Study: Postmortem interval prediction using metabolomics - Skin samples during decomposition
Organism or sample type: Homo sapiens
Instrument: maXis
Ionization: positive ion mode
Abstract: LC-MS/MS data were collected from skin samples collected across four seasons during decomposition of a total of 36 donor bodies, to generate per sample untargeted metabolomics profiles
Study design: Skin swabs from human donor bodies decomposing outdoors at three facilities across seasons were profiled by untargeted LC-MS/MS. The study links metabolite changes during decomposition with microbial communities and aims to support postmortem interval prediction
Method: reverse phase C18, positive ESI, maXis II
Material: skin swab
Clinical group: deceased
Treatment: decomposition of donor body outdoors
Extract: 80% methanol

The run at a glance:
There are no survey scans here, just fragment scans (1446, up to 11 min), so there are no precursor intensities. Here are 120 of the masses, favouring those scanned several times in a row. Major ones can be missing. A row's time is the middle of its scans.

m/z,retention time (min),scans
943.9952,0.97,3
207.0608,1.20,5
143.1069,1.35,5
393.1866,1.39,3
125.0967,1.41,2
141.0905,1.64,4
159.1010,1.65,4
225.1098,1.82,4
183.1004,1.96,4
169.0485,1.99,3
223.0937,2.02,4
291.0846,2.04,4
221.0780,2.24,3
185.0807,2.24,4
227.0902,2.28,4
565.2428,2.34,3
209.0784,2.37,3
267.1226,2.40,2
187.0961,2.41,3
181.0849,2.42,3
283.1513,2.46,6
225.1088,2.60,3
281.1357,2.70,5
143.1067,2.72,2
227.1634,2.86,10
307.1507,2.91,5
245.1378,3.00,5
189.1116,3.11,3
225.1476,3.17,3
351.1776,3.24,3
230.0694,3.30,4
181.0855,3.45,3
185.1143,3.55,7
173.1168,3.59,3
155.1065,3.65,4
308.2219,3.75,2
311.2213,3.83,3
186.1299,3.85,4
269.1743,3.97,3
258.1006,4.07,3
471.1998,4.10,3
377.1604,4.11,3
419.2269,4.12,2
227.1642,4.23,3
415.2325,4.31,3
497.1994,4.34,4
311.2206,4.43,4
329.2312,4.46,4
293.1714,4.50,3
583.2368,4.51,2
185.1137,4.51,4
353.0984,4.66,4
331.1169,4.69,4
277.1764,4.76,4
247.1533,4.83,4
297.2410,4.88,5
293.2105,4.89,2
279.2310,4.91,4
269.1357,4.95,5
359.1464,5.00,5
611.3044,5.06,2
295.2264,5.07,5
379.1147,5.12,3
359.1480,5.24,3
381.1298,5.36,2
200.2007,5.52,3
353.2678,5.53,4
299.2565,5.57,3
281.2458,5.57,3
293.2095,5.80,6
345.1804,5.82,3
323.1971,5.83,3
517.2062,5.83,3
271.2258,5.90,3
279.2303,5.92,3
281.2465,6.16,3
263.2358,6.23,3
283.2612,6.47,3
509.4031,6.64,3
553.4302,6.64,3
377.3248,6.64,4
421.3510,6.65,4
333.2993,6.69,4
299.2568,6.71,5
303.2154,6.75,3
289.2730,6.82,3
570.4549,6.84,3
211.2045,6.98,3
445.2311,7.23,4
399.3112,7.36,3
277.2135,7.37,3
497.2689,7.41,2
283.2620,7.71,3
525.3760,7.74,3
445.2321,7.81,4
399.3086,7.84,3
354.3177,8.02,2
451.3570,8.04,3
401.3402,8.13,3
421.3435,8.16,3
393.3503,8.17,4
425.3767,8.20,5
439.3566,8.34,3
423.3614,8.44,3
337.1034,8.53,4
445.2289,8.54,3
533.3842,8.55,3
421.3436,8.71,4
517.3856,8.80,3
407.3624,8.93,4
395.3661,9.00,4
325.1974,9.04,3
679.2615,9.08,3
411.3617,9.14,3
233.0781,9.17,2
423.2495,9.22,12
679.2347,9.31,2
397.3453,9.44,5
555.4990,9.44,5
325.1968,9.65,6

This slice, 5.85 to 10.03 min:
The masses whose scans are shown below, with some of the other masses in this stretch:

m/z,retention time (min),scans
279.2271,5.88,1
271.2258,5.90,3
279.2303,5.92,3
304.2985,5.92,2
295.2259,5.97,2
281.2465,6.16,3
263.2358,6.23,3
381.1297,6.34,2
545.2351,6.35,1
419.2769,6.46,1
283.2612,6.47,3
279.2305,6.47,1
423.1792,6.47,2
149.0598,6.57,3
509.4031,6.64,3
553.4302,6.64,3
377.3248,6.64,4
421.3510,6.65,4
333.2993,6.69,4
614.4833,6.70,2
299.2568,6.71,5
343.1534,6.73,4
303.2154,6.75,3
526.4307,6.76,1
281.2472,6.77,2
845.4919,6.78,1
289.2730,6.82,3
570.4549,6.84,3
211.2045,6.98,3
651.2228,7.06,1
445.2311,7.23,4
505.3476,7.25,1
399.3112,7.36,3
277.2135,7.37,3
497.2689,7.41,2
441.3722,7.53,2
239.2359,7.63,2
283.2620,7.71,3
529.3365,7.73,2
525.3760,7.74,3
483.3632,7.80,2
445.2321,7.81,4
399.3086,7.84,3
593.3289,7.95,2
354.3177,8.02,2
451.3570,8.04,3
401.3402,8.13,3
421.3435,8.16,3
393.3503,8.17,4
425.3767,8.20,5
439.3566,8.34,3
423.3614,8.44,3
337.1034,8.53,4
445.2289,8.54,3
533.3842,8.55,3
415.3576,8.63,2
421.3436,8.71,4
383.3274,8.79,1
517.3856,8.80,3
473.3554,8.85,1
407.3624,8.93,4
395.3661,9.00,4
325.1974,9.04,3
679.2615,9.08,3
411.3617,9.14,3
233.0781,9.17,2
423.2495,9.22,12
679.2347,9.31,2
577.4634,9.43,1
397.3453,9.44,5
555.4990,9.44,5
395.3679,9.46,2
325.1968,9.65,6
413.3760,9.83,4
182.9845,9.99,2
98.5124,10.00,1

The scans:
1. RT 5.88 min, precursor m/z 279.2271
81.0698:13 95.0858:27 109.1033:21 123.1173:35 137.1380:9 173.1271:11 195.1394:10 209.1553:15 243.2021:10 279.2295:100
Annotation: No annotation.

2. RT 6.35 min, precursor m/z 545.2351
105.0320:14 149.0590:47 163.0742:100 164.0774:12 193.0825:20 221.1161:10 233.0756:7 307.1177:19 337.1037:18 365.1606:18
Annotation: C29H37O10+; most likely C29H36O10 as [M+H]+. No structure assigned. Another ion of the same compound would help confirm this. Estimated probability 0.72.
Peak formulas, by exact mass: 365.1606 = C19H25O7+; 337.1037 = C20H17O5+; 307.1177 = C16H19O6+; 221.1161 = C13H17O3+; 163.0742 = C10H11O2+; 149.0590 = C9H9O2+; 105.0320 = C7H5O+

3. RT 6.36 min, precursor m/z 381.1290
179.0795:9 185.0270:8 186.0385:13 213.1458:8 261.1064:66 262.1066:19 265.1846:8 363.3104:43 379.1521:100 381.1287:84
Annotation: Tentative composition C20H22NaO6+. A better scan would help confirm this. Some main peaks are unassigned, so the spectrum may be mixed.

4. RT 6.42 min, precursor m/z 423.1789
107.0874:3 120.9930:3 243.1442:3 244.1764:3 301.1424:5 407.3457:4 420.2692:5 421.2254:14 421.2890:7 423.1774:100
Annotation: Small ions: 107.0874 C8H11+.

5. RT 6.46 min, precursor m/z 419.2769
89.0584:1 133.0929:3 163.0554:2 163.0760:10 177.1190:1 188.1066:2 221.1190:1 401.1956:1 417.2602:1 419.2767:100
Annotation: Small ions: 89.0584 C4H9O2+.

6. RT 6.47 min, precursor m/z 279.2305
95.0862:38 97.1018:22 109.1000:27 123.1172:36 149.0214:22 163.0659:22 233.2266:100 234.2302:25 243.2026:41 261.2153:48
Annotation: Tentative composition C18H31O2+.

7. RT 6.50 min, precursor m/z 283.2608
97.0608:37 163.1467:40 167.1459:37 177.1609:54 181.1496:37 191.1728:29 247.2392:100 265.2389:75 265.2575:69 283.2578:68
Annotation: Losses from the precursor: 2 H2O to 247.2392.

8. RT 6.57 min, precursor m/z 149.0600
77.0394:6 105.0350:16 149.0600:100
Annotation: Ion formula C9H9O2+; adduct and structure open. A better scan would help confirm this. Estimated probability 0.98.
Peak formulas, by exact mass: 149.0600 = C9H9O2+ precursor; 105.0350 = C7H5O+ (C2H4O lost); 77.0394 = C6H5+ (C3H4O2 lost)
Ranked candidates: Cinnamic acid, O=C(O)C=Cc1ccccc1 as [M+H]+ (0.21); Vinyl benzoate, C=COC(=O)c1ccccc1 as [M+H]+ (0.07); 2-Hydroxyethyl benzoate, O=C(OCCO)c1ccccc1 as [M+H-H2O]+ (0.05); 2-phenyl-1,3-dioxolan-2-ol, OC1(c2ccccc2)OCCO1 as [M+H-H2O]+ (0.03); none of these (0.64)

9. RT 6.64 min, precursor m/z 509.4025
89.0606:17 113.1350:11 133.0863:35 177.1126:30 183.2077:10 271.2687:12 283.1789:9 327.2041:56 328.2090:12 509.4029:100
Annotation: C27H57O8+; most likely C27H56O8 as [M+H]+. No structure assigned. Estimated probability 0.86.
Peak formulas, by exact mass: 509.4029 = C27H57O8+ precursor; 327.2041 = C14H31O8+
Ranked candidates for C27H56O8 [M+H]+: CCCCCCCCCCCCCOCCOCCOCCOCCOCCOCCOCCO (0.27); CC(C)CCCCCCCCCCOCCOCCOCCOCCOCCOCCOCCO (0.11); none of these (0.62)

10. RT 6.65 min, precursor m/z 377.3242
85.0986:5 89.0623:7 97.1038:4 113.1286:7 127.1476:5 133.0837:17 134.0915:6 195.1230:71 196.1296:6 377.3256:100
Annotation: C21H45O5+; most likely C21H44O5 as [M+H]+. No structure assigned. A better scan would help confirm this. Estimated probability 0.89.
Peak formulas, by exact mass: 377.3256 = C21H45O5+ precursor; 195.1230 = C8H19O5+; 127.1476 = C9H19+
Ranked candidates for C21H44O5 [M+H]+: 2-[2-[2-(2-tridecoxyethoxy)ethoxy]ethoxy]ethanol, CCCCCCCCCCCCCOCCOCCOCCOCCO (0.31); 1-[2-[2-[2-(2-hexoxyethoxy)ethoxy]ethoxy]ethoxy]heptane, CCCCCCCOCCOCCOCCOCCOCCCCCC (0.03); 2-[2-[2-(2-tridecan-5-yloxyethoxy)ethoxy]ethoxy]ethanol, CCCCCCCCC(CCCC)OCCOCCOCCOCCO (0.03); 1-[2-[2-[2-(2-pentoxyethoxy)ethoxy]ethoxy]ethoxy]octane, CCCCCCCCOCCOCCOCCOCCOCCCCC (0.03); 2-[2-[2-(2-tridecan-6-yloxyethoxy)ethoxy]ethoxy]ethanol, CCCCCCCC(CCCCC)OCCOCCOCCOCCO (0.03); none of these (0.57)

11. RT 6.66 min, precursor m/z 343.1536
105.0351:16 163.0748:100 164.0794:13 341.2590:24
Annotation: Tentatively Di(propylene glycol) dibenzoate, CC(COCC(C)OC(=O)c1ccccc1)OC(=O)c1ccccc1 (C20H22O5, [M+H]+). Estimated probability 0.60. Likely class: Benzene and substituted derivatives.
Peak formulas, by exact mass: 163.0748 = C10H11O2+; 105.0351 = C7H5O+
Ranked candidates for C20H22O5 [M+H]+: Di(propylene glycol) dibenzoate, CC(COCC(C)OC(=O)c1ccccc1)OC(=O)c1ccccc1 (0.60); 2-(2-benzoyloxypropoxy)propyl benzoate, CC(COC(=O)c1ccccc1)OCC(C)OC(=O)c1ccccc1 (0.11); 3-(3-benzoyloxypropoxy)propyl benzoate, O=C(OCCCOCCCOC(=O)c1ccccc1)c1ccccc1 (0.10); 2-(1-benzoyloxypropan-2-yloxy)propyl benzoate, CC(COC(=O)c1ccccc1)OC(C)COC(=O)c1ccccc1 (0.09); none of these (0.10)

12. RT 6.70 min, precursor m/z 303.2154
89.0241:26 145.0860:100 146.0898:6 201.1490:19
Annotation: [M+H]+ of C16H30O5, probably dibutyl 2-butoxybutanedioate, CCCCOC(=O)CC(OCCCC)C(=O)OCCCC. Estimated probability 0.72.
Peak formulas, by exact mass: 201.1490 = C11H21O3+; 145.0860 = C7H13O3+; 89.0241 = C3H5O3+
Ranked candidates for C16H30O5 [M+H]+: dibutyl 2-butoxybutanedioate, CCCCOC(=O)CC(OCCCC)C(=O)OCCCC (0.72); bis(2-methylpropyl) 2-(2-methylpropoxy)butanedioate, CC(C)COC(=O)CC(OCC(C)C)C(=O)OCC(C)C (0.03); none of these (0.25)

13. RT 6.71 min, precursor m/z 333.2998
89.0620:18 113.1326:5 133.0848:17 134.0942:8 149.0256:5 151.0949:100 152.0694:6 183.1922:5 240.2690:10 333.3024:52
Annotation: C19H41O4+; most likely C19H40O4 as [M+H]+. No structure assigned. Estimated probability 0.81. Likely class: Organooxygen compounds.
Peak formulas, by exact mass: 333.3024 = C19H41O4+ precursor; 151.0949 = C6H15O4+; 113.1326 = C8H17+
Ranked candidates for C19H40O4 [M+H]+: 2-[2-(2-tridecoxyethoxy)ethoxy]ethanol, CCCCCCCCCCCCCOCCOCCOCCO (0.45); 2-[2-(2-tridecan-2-yloxyethoxy)ethoxy]ethanol, CCCCCCCCCCCC(C)OCCOCCOCCO (0.04); 2-[2-(2-tridecan-6-yloxyethoxy)ethoxy]ethanol, CCCCCCCC(CCCCC)OCCOCCOCCO (0.04); 2-[2-(2-tridecan-5-yloxyethoxy)ethoxy]ethanol, CCCCCCCCC(CCCC)OCCOCCOCCO (0.03); none of these (0.44)

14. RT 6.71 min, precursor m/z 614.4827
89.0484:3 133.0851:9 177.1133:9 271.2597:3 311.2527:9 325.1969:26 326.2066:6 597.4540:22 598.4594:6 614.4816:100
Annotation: Tentative composition C31H68NO10+. A better scan would help confirm this. Estimated probability 0.71.
Peak formulas, by exact mass: 614.4816 = C31H68NO10+ precursor; 597.4540 = C31H65O10+ (NH3 lost); 177.1133 = C8H17O4+; 133.0851 = C6H13O3+
Ranked candidates for C31H64O10 [M+NH4]+: CCCCCCCCCCCCCOCCOCCOCCOCCOCCOCCOCCOCCOCCO (0.18); CC(C)CCCCCCCCCCOCCOCCOCCOCCOCCOCCOCCOCCOCCO (0.06); none of these (0.76)

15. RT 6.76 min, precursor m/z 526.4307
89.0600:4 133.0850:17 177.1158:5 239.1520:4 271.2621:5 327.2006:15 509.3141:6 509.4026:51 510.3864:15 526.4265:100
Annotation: C27H60NO8+; most likely C27H56O8 as [M+NH4]+. No structure assigned. Estimated probability 0.84. Likely class: Organooxygen compounds. A better scan would help confirm this.
Peak formulas, by exact mass: 526.4265 = C27H60NO8+ precursor; 509.4026 = C27H57O8+ (NH3 lost); 327.2006 = C14H31O8+; 271.2621 = C17H35O2+
Ranked candidates for C27H56O8 [M+NH4]+: CCCCCCCCCCCCCOCCOCCOCCOCCOCCOCCOCCO (0.18); CC(C)CCCCCCCCCCOCCOCCOCCOCCOCCOCCOCCO (0.13); none of these (0.69)

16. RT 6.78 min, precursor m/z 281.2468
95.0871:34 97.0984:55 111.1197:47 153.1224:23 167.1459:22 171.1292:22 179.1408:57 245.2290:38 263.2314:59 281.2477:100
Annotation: Ion formula C18H33O2+; adduct and structure open. Some main peaks are unassigned, so the spectrum may be mixed.

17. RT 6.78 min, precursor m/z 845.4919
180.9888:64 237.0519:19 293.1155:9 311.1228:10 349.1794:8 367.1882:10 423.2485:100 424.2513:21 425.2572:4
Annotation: Tentative composition C40H79O14P2+. Estimated probability 0.66.
Peak formulas, by exact mass: 237.0519 = C8H14O6P+; 180.9888 = C4H6O6P+

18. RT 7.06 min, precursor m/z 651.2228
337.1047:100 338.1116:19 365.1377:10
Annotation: Tentative composition C36H36NaO10+. A better scan would help confirm this. Estimated probability 0.89.

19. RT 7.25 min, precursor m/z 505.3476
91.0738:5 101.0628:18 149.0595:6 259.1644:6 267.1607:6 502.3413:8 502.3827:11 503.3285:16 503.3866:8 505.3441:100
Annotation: Small ions: 91.0738 C4H11O2+.

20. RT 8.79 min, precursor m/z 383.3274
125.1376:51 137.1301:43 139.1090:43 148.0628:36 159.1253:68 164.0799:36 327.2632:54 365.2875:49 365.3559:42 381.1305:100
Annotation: Losses from the precursor: C4H8 to 327.2632.

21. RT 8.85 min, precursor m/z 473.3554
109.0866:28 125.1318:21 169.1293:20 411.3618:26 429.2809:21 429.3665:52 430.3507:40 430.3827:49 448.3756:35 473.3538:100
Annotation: Losses from the precursor: HNCO to 430.3507, CO2 to 429.3665. Small ions: 125.1318 C9H17+.

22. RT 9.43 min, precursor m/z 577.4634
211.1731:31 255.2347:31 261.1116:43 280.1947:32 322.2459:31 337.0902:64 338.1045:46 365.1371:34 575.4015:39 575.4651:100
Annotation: No annotation.

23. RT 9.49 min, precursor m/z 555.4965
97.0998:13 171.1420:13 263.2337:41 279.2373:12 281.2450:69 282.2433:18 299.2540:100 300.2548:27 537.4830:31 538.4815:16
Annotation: Tentative composition C34H67O5+. Some main peaks are unassigned, so the spectrum may be mixed.

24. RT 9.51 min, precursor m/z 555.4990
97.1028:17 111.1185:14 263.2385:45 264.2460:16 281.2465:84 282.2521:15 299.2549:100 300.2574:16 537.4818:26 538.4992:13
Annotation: Tentative composition C34H67O5+. Estimated probability 0.81.
Peak formulas, by exact mass: 299.2549 = C18H35O3+; 281.2465 = C18H33O2+; 263.2385 = C18H31O+; 111.1185 = C8H15+; 97.1028 = C7H13+

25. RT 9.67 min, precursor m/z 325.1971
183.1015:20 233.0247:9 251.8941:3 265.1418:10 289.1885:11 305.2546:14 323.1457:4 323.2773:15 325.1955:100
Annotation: Tentatively Gemcabene, CC(C)(CCCCOCCCCC(C)(C)C(=O)O)C(=O)O (C16H30O5, [M+Na]+).

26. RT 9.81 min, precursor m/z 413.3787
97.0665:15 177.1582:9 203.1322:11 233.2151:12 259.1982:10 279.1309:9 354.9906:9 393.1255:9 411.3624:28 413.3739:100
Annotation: Tentative composition C29H49O+. A better scan would help confirm this.

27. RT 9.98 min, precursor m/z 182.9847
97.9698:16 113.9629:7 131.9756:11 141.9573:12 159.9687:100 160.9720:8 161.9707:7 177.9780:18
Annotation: Reads as inorganic or metal-containing ion. Estimated probability 0.80.

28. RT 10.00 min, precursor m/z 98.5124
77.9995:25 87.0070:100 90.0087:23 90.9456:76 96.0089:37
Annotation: No annotation.

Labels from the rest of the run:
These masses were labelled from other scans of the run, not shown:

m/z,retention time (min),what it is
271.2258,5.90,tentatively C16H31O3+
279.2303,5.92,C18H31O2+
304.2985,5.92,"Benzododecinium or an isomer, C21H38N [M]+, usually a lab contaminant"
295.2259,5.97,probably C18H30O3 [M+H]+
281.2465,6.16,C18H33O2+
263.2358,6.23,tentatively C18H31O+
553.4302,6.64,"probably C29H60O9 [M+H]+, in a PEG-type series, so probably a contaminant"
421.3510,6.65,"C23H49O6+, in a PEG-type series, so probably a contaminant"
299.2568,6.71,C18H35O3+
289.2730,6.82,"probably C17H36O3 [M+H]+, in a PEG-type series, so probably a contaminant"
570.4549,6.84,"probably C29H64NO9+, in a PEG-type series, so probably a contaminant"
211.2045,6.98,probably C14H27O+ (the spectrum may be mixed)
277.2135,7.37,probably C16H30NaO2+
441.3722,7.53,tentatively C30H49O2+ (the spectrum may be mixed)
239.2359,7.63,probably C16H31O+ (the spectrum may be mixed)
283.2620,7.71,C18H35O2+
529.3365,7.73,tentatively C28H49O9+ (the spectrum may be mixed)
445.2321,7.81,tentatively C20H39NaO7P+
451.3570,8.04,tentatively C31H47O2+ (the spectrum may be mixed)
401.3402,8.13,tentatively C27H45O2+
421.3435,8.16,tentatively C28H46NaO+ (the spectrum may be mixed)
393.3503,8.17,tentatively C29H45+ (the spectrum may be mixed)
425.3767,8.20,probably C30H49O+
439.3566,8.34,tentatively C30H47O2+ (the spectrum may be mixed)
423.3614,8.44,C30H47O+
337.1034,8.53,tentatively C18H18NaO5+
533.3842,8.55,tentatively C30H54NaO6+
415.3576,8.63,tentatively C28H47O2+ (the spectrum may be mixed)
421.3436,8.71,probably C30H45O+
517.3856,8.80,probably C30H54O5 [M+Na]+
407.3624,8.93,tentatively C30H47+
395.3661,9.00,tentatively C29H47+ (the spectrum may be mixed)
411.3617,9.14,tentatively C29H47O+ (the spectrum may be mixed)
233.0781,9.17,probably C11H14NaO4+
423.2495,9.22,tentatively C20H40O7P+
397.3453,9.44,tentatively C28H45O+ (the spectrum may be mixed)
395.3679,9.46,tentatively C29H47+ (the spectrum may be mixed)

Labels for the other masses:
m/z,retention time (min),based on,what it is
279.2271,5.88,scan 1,unknown
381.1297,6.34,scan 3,tentatively C20H22NaO6+ (the spectrum may be mixed)
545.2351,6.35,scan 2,probably C29H36O10 [M+H]+
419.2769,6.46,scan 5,unknown
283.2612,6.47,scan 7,unknown
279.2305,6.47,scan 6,tentatively C18H31O2+
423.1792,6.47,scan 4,unknown
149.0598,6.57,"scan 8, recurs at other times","probably C9H9O2+ (perhaps background, or a peak's tail)"
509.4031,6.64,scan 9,"probably C27H56O8 [M+H]+, in a PEG-type series, so probably a contaminant"
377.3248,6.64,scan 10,"probably C21H44O5 [M+H]+, in a PEG-type series, so probably a contaminant"
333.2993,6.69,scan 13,"probably C19H40O4 [M+H]+, in a PEG-type series, so probably a contaminant"
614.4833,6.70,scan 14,"tentatively C31H68NO10+, in a PEG-type series, so probably a contaminant"
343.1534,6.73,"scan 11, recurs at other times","tentatively Di(propylene glycol) dibenzoate, C20H22O5 [M+H]+, usually a lab contaminant (perhaps background, or a peak's tail)"
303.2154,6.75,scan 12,"likely dibutyl 2-butoxybutanedioate, C16H30O5 [M+H]+, usually a lab contaminant"
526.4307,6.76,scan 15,"probably C27H56O8 [M+NH4]+, in a PEG-type series, so probably a contaminant"
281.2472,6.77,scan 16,probably C18H33O2+ (the spectrum may be mixed)
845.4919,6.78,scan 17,tentatively C40H79O14P2+
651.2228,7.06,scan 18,tentatively C36H36NaO10+
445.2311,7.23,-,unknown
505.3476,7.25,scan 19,unknown
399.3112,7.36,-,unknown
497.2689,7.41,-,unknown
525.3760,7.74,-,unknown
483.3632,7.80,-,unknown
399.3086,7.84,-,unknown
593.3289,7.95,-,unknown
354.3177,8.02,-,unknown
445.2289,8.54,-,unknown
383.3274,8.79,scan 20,unknown
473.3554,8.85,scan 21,unknown
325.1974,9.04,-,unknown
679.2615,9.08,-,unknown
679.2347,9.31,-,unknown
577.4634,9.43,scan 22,unknown
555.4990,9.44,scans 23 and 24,tentatively C34H67O5+ (the spectrum may be mixed)
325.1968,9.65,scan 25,"tentatively Gemcabene, C16H30O5 [M+Na]+"
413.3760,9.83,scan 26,tentatively C29H49O+
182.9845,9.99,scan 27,probably an inorganic or metal-containing ion
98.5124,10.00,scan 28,unknown